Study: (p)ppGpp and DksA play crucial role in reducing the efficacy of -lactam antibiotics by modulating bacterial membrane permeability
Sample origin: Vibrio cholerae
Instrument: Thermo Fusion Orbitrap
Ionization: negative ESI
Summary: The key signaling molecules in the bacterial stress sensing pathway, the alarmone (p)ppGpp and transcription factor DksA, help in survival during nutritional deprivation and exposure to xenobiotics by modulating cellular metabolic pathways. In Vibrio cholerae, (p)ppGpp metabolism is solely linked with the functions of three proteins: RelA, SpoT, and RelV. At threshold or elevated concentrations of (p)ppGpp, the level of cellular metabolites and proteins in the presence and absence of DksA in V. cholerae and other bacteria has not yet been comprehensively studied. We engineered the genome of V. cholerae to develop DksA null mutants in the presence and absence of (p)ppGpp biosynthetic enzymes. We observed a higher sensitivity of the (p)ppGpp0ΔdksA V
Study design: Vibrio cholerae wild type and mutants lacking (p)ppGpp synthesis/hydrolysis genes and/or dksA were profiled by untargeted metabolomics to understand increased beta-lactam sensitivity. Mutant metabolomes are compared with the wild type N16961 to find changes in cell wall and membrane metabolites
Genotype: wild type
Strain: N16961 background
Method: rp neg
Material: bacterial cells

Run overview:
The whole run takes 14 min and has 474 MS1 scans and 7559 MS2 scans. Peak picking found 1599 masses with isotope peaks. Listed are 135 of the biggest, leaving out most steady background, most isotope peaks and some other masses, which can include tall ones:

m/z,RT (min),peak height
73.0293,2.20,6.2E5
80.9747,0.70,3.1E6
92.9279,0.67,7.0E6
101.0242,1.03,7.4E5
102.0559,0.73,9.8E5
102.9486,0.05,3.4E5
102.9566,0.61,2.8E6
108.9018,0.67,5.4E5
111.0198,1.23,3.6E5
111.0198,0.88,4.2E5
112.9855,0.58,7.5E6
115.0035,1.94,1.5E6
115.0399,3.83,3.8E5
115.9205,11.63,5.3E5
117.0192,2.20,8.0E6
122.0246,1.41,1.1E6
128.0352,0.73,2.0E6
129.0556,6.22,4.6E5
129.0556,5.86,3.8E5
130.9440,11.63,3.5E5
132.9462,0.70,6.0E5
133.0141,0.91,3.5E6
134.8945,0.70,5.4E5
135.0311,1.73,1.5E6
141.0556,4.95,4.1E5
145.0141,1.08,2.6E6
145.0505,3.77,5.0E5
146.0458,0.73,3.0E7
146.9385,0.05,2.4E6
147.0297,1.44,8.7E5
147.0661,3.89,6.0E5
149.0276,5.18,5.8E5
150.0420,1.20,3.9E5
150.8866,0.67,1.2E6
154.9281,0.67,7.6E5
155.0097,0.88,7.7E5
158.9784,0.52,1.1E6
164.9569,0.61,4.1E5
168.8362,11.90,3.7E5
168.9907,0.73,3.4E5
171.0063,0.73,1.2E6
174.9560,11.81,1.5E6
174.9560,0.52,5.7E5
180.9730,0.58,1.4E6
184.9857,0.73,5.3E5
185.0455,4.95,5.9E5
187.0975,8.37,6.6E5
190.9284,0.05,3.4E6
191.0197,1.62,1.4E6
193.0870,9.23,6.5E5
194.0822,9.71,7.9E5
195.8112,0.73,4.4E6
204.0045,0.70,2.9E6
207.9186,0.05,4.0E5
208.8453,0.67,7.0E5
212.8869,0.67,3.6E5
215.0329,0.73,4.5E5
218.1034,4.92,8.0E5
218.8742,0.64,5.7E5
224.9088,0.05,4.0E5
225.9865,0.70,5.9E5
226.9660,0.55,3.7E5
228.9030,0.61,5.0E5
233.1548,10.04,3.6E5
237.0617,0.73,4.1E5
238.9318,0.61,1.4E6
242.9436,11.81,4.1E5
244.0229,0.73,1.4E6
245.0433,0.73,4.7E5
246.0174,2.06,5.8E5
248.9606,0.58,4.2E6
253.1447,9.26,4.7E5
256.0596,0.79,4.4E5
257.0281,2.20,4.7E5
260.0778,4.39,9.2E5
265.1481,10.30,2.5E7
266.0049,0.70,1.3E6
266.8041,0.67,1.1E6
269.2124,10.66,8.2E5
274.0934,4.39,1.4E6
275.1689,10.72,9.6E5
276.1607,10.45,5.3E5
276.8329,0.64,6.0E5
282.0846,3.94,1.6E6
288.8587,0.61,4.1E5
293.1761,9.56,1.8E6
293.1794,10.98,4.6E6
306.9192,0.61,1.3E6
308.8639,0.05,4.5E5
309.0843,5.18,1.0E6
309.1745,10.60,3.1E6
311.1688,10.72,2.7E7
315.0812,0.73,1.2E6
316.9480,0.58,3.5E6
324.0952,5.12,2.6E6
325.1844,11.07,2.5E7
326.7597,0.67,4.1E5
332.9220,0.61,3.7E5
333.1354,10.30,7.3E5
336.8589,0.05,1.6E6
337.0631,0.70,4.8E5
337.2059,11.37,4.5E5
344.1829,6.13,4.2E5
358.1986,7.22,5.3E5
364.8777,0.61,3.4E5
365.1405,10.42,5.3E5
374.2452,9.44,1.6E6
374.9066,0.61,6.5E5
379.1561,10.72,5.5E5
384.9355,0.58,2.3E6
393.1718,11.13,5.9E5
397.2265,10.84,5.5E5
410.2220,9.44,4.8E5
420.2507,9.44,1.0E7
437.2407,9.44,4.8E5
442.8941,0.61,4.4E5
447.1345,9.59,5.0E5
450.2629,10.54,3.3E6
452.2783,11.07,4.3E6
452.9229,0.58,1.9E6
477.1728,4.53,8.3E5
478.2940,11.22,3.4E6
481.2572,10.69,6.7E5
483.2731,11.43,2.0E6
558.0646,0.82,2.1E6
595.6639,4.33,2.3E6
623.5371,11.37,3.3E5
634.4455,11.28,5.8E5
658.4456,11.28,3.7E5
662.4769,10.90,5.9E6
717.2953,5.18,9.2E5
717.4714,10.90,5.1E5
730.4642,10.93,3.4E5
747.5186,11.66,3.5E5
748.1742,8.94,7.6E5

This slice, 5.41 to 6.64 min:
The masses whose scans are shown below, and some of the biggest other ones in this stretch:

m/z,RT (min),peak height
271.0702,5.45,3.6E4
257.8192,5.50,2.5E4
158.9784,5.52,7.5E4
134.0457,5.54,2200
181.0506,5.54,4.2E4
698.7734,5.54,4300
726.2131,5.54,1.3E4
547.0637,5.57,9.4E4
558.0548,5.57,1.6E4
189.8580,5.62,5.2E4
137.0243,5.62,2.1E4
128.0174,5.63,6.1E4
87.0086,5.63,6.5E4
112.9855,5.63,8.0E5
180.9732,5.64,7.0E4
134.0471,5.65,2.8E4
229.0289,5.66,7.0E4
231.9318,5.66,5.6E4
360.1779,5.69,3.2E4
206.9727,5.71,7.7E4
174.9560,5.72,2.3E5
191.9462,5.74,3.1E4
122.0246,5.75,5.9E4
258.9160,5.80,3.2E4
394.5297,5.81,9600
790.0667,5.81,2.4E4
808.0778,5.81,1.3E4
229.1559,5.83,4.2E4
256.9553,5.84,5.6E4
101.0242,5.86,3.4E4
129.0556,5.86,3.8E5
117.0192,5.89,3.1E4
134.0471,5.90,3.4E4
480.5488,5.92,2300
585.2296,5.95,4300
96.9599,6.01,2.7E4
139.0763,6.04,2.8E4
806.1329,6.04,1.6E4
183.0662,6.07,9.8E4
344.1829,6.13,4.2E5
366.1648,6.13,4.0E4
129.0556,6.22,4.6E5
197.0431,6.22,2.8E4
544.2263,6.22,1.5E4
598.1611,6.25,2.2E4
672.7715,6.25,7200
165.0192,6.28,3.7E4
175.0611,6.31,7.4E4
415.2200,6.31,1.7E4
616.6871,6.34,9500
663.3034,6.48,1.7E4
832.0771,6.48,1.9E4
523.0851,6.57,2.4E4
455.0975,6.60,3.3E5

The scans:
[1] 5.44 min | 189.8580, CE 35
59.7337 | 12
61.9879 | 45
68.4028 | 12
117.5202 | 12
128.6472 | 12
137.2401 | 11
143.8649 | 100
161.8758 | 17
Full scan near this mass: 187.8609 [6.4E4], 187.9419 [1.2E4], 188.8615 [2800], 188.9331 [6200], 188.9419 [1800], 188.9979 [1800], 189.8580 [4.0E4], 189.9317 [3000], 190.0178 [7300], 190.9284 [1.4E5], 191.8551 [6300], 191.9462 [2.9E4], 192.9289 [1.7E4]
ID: Likely inorganic or metal-containing ion. A better scan would help confirm this.

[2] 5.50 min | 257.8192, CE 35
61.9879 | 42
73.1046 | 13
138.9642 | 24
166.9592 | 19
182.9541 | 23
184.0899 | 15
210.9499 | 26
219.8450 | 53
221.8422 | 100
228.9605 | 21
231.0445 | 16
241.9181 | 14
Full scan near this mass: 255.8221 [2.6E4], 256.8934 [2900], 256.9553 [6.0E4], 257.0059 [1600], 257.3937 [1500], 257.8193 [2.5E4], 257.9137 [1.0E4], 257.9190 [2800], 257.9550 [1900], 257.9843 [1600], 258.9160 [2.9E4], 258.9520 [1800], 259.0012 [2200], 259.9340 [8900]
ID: Likely inorganic or metal-containing ion.

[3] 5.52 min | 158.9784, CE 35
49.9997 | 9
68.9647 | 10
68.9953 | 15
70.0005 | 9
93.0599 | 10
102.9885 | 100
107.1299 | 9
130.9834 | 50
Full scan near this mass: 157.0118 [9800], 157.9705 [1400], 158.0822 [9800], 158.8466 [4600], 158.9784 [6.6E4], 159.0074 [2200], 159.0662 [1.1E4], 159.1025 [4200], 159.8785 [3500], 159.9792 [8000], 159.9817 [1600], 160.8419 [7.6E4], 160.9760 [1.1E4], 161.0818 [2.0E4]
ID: Reads as magnesium adduct ion (MgC3H3O6-). A better scan would help confirm this.

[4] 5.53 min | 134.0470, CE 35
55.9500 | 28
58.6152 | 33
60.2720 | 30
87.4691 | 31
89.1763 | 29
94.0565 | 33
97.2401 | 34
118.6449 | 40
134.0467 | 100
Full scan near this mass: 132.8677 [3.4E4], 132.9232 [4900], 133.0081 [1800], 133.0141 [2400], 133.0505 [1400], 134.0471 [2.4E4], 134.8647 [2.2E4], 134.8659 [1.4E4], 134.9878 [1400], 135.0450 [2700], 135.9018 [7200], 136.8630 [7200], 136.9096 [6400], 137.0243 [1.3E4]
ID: Best ion formula, uncertain: C5H4N5-. A better scan would help confirm this. Some main peaks are unassigned, so the spectrum may be mixed.

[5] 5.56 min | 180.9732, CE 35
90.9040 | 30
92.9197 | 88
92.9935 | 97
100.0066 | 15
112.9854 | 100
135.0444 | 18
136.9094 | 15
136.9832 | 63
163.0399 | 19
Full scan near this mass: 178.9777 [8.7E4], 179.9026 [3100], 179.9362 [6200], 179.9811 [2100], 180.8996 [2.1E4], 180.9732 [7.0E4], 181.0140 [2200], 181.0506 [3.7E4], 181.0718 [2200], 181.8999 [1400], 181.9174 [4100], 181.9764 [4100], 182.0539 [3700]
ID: Likely inorganic or metal-containing ion.

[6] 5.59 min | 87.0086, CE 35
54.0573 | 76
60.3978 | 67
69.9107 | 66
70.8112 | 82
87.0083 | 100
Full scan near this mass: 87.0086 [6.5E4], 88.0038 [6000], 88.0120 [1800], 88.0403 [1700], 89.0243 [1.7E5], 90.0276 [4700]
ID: The ion is C3H3O3-. May be an in-source fragment. Some main peaks are unassigned, so the spectrum may be mixed.

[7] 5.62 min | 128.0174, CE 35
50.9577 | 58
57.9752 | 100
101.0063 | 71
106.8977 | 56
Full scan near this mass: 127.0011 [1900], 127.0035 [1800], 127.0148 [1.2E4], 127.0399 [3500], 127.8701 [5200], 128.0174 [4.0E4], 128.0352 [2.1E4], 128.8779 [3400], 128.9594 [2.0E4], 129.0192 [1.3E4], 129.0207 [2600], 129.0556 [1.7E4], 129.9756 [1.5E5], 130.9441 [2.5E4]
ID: Likely inorganic or metal-containing ion.

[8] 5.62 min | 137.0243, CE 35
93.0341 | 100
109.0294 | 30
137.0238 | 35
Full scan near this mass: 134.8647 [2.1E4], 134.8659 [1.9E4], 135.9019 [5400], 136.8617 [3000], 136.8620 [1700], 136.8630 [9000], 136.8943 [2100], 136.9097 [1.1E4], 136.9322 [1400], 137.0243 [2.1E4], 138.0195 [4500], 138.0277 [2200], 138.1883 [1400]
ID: Best ion formula, uncertain: C7H5O3-. This ion alone may not settle the call. The spectrum may be mixed.
Peak formulas, by exact mass:
  m/z 93.0341 C6H5O- (loss of CO2)
  m/z 109.0294 C6H5O2- (loss of CO)
  m/z 137.0238 C7H5O3- precursor

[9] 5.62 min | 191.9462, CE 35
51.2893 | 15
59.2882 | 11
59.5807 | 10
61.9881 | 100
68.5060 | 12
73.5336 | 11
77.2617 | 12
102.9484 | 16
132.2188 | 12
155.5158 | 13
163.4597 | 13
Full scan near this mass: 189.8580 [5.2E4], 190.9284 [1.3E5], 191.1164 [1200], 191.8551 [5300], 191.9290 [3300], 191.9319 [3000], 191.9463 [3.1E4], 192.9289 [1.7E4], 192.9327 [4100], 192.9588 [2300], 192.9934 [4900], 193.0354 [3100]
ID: Likely inorganic or metal-containing ion. A better scan would help confirm this.

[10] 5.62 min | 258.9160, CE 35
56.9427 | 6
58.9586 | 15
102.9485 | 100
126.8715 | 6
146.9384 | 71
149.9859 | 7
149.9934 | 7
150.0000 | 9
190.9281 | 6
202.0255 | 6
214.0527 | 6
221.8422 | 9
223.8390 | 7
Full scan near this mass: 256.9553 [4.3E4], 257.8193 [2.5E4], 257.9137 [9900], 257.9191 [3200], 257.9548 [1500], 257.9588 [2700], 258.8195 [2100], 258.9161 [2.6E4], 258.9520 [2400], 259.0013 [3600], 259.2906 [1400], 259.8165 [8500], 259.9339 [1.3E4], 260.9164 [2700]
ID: Likely inorganic or metal-containing ion.

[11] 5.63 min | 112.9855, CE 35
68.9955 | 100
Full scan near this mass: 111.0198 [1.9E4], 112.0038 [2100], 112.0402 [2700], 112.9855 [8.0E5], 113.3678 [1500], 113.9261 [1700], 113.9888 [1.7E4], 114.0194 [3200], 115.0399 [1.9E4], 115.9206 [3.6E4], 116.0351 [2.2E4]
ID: Tentatively Trifluoroacetic acid, O=C(O)C(F)(F)F (C2HF3O2, [M-H]-).
Possible structures for C2HF3O2 [M-H]- (probability):
  Trifluoroacetic acid, O=C(O)C(F)(F)F (0.60)
  none of these (0.40)
Peak formulas, by exact mass:
  m/z 68.9955 CF3- (loss of CO2)

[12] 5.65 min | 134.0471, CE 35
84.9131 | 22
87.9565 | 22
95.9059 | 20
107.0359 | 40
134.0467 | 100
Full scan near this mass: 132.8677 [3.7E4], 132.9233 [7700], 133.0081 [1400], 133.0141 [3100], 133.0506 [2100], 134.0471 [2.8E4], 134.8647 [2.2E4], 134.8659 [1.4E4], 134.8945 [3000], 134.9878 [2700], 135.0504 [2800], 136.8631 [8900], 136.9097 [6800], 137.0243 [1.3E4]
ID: Best ion formula, uncertain: C5H4N5-.

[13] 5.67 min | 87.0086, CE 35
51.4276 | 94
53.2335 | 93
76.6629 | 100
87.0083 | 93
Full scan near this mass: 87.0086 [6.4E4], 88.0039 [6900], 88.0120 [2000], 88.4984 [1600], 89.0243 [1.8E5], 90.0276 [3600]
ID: The ion is C3H3O3-. May be an in-source fragment. Some main peaks are unassigned, so the spectrum may be mixed.

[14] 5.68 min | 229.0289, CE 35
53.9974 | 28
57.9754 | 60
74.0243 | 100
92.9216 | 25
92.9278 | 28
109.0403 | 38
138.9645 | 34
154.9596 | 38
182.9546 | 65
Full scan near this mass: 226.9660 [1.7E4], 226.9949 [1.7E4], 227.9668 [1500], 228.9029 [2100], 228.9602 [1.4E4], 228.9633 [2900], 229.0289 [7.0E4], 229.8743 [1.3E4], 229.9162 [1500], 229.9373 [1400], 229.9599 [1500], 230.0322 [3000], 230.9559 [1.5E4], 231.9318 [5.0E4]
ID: Best ion formula, uncertain: C8H9N2O4S-.

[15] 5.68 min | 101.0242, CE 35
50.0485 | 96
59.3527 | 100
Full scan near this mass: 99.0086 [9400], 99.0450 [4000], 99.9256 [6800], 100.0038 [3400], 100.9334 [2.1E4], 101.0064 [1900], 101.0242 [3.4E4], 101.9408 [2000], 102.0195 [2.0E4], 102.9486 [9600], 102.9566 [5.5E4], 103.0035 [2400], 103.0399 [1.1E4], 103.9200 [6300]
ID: Best ion formula, uncertain: C4H5O3-. May be an in-source fragment. Some main peaks are unassigned, so the spectrum may be mixed.

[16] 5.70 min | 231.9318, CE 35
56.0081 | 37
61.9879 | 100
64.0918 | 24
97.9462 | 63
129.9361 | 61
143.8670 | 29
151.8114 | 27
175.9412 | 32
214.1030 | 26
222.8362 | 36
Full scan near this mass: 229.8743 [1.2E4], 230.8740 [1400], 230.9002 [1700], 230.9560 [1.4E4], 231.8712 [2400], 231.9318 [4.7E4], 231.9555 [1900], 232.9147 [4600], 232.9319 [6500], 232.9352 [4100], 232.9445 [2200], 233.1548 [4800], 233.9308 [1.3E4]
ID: Likely inorganic or metal-containing ion. A better scan would help confirm this.

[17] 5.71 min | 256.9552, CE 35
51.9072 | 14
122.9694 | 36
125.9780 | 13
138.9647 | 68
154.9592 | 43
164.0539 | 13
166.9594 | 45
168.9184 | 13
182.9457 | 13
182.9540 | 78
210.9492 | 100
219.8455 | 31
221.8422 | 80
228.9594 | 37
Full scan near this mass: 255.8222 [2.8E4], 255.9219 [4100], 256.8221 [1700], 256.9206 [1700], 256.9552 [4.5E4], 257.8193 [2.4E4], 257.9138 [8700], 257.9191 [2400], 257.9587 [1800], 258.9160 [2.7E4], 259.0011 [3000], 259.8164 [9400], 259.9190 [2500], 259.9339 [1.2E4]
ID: Likely inorganic or metal-containing ion.

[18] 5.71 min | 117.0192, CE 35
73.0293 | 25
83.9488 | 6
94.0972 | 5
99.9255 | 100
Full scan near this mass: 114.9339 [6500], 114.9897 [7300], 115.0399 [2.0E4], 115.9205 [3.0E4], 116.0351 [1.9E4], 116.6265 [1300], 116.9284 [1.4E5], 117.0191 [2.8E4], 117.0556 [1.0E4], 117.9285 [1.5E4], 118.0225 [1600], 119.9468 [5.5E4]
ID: Likely inorganic or metal-containing ion. The spectrum may be mixed.

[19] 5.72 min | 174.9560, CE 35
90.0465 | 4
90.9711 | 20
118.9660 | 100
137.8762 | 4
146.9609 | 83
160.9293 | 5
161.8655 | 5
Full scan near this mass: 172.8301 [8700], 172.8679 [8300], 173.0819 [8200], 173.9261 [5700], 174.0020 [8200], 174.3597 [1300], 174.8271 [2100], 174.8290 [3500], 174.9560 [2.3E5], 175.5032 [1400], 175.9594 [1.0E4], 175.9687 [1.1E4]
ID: Reads as calcium adduct ion (CaC3H3O6-).

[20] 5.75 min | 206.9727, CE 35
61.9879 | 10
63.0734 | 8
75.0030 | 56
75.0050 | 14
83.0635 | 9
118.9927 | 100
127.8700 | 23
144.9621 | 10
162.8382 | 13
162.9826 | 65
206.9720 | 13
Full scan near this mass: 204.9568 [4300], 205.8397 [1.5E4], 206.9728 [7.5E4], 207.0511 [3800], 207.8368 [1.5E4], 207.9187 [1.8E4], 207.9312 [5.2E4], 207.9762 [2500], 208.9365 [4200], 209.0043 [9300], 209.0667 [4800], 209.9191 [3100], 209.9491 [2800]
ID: Likely inorganic or metal-containing ion. A better scan would help confirm this.

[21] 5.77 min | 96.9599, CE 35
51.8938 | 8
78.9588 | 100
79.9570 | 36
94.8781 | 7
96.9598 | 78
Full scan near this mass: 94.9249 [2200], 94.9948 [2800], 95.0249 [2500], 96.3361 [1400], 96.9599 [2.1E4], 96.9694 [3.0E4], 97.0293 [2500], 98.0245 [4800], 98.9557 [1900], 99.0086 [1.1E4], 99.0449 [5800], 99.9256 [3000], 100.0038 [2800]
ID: Likely inorganic or metal-containing ion. The spectrum may be mixed.

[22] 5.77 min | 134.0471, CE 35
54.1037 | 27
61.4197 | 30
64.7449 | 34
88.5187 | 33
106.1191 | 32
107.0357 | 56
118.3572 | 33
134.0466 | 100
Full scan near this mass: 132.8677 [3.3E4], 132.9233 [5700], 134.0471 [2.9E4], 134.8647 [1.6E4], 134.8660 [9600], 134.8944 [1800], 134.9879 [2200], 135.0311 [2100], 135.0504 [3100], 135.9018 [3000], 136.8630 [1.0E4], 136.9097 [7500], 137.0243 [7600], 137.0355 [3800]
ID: The ion is C5H4N5-. A better scan would help confirm this. Some main peaks are unassigned, so the spectrum may be mixed.

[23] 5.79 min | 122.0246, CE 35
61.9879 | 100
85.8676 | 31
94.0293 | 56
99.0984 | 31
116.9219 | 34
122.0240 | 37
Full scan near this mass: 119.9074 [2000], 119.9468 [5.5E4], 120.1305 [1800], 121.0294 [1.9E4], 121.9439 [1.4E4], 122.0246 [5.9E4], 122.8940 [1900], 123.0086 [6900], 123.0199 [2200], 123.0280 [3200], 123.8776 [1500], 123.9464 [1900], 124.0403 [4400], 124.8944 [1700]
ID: Best ion formula, uncertain: C6H4NO2-. A better scan would help confirm this. Some main peaks are unassigned, so the spectrum may be mixed.

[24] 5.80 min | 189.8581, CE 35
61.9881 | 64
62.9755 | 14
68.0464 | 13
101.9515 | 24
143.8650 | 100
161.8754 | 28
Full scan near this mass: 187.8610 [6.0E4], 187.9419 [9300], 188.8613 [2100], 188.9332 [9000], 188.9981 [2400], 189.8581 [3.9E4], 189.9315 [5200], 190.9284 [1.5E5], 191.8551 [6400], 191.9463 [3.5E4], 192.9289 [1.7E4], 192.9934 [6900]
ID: Likely inorganic or metal-containing ion. A better scan would help confirm this.

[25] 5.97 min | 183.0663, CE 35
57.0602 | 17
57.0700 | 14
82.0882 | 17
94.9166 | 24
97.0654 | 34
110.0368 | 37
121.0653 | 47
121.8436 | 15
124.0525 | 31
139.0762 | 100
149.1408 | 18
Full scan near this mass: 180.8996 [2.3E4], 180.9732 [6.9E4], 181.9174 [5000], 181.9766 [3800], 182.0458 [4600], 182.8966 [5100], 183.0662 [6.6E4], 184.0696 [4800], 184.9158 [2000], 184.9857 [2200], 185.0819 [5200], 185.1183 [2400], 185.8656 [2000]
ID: Likely formula C9H12O4 ([M-H]-, ion C9H11O4-).
Peak formulas, by exact mass:
  m/z 97.0654 C6H9O- (loss of C3H2O3)
  m/z 110.0368 C6H6O2-•
  m/z 121.0653 C8H9O- (loss of CH2O3)
  m/z 124.0525 C7H8O2-•
  m/z 139.0762 C8H11O2- (loss of CO2)

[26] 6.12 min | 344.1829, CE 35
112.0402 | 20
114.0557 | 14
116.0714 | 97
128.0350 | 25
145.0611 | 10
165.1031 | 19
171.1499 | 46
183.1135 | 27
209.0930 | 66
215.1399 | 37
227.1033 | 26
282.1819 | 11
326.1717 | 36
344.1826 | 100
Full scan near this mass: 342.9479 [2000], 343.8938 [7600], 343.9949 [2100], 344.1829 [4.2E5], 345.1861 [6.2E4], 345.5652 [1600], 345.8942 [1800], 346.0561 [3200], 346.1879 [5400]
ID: Likely formula C15H27N3O6 ([M-H]-, ion C15H26N3O6-). Likely class: Carboxylic acids and derivatives.
Peak formulas, by exact mass:
  m/z 112.0402 C5H6NO2-
  m/z 114.0557 C5H8NO2-
  m/z 116.0714 C5H10NO2-
  m/z 128.0350 C5H6NO3-
  m/z 145.0611 C5H9N2O3- (loss of C10H17NO3)
  m/z 165.1031 C9H13N2O- (loss of C6H13NO5)
  m/z 171.1499 C9H19N2O- (loss of C6H7NO5)
  m/z 183.1135 C9H15N2O2- (loss of C6H11NO4)
  m/z 209.0930 C10H13N2O3- (loss of C5H13NO3)
  m/z 215.1399 C10H19N2O3- (loss of C5H7NO3)
  m/z 227.1033 C10H15N2O4- (loss of C5H11NO2)
  m/z 282.1819 C14H24N3O3- (loss of CH2O3)
  m/z 326.1717 C15H24N3O5- (loss of H2O)
  m/z 344.1826 C15H26N3O6- precursor

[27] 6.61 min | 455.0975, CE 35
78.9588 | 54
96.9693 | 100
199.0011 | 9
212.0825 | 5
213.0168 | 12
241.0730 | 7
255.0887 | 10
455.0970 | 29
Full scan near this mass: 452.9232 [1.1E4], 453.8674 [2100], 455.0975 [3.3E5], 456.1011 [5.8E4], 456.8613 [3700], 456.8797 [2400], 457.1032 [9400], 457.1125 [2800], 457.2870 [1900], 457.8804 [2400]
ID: Level 2: flavin mononucleotide | C17H21N4O9P | [M-H]- | Cc1cc2nc3c(O)nc(=O)nc-3n(CC(O)C(O)C(O)COP(=O)(O)O)c2cc1C.
Peak formulas, by exact mass:
  m/z 78.9588 O3P- metaphosphate
  m/z 96.9693 H2O4P- dihydrogen phosphate
  m/z 199.0011 C4H8O7P- from *C(O)C(O)C(O)COP(=O)(O)O
  m/z 212.0825 C12H10N3O-
  m/z 213.0168 C5H10O7P- from *CC(O)C(O)C(O)COP(=O)(O)O
  m/z 241.0730 C12H9N4O2- from *n1c2nc(=O)nc(O)c-2nc2cc(C)c(C)cc21
  m/z 255.0887 C13H11N4O2- from *Cn1c2nc(=O)nc(O)c-2nc2cc(C)c(C)cc21
  m/z 455.0970 C17H20N4O9P- precursor

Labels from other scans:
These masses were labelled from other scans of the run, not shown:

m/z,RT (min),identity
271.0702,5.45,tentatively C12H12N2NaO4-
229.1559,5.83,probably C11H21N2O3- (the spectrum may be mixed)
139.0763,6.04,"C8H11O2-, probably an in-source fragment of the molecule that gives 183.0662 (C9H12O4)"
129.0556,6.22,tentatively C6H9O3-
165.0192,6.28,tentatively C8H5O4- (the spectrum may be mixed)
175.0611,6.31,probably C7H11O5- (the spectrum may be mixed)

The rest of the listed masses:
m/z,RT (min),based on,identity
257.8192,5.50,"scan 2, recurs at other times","probably an inorganic or metal-containing ion (perhaps background, or a peak's tail)"
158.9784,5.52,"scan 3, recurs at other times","probably a magnesium adduct ion (perhaps background, or a peak's tail)"
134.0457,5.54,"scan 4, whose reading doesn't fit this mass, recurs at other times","not assigned (perhaps background, or a peak's tail)"
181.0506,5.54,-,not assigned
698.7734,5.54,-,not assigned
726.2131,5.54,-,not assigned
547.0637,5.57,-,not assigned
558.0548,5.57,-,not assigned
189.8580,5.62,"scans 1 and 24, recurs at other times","probably an inorganic or metal-containing ion (perhaps background, or a peak's tail)"
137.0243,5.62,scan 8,tentatively C7H5O3- (the spectrum may be mixed)
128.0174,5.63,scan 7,probably an inorganic or metal-containing ion
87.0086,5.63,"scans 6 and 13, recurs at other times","probably C3H3O3- (the spectrum may be mixed) (perhaps background, or a peak's tail)"
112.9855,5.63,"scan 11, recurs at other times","tentatively Trifluoroacetic acid, C2HF3O2 [M-H]-, usually a lab contaminant (perhaps background, or a peak's tail)"
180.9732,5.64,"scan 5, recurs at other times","probably an inorganic or metal-containing ion (perhaps background, or a peak's tail)"
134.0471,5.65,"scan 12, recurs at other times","tentatively C5H4N5- (perhaps background, or a peak's tail)"
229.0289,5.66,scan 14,tentatively C8H9N2O4S-
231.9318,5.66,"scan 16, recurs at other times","probably an inorganic or metal-containing ion (perhaps background, or a peak's tail)"
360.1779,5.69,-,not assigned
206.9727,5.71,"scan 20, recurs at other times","probably an inorganic or metal-containing ion (perhaps background, or a peak's tail)"
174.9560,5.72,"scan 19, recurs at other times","probably a calcium adduct ion (perhaps background, or a peak's tail)"
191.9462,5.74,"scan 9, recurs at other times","probably an inorganic or metal-containing ion (perhaps background, or a peak's tail)"
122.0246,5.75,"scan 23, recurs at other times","tentatively C6H4NO2- (the spectrum may be mixed) (perhaps background, or a peak's tail)"
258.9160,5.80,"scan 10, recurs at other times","probably an inorganic or metal-containing ion (perhaps background, or a peak's tail)"
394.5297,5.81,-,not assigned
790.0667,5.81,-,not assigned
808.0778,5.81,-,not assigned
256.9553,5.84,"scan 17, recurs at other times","probably an inorganic or metal-containing ion (perhaps background, or a peak's tail)"
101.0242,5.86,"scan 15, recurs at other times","tentatively C4H5O3- (the spectrum may be mixed) (perhaps background, or a peak's tail)"
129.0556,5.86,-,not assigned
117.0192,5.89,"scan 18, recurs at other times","probably an inorganic or metal-containing ion (perhaps background, or a peak's tail)"
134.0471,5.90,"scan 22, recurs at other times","probably C5H4N5- (the spectrum may be mixed) (perhaps background, or a peak's tail)"
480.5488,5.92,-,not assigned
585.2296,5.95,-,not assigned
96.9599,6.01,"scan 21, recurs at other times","probably an inorganic or metal-containing ion (perhaps background, or a peak's tail)"
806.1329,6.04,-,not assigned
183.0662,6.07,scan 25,probably C9H12O4 [M-H]-
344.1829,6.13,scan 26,probably C15H27N3O6 [M-H]-
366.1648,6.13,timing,probably [M+Na-2H]- of the molecule that gives 344.1829 (C15H27N3O6)
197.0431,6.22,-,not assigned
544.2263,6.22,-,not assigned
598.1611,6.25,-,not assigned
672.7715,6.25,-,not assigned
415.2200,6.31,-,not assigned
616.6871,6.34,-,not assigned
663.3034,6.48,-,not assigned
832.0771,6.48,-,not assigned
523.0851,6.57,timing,probably [M-H+HCOONa]- of the molecule that gives 455.0975 (putatively flavin mononucleotide)
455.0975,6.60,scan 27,"putatively flavin mononucleotide, C17H21N4O9P [M-H]-"

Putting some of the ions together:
- At 6.07 min, 2 masses probably come from one molecule, C9H12O4: 183.0662 [M-H]- and 139.0763 fragment.
- At 6.13 min, 2 masses probably come from one molecule, C15H27N3O6: 344.1829 [M-H]- and 366.1648 [M+Na-2H]-.
- At 6.60 min, 2 masses probably come from one molecule, putatively flavin mononucleotide (C17H21N4O9P): 455.0975 [M-H]- and 523.0851 [M-H+HCOONa]-.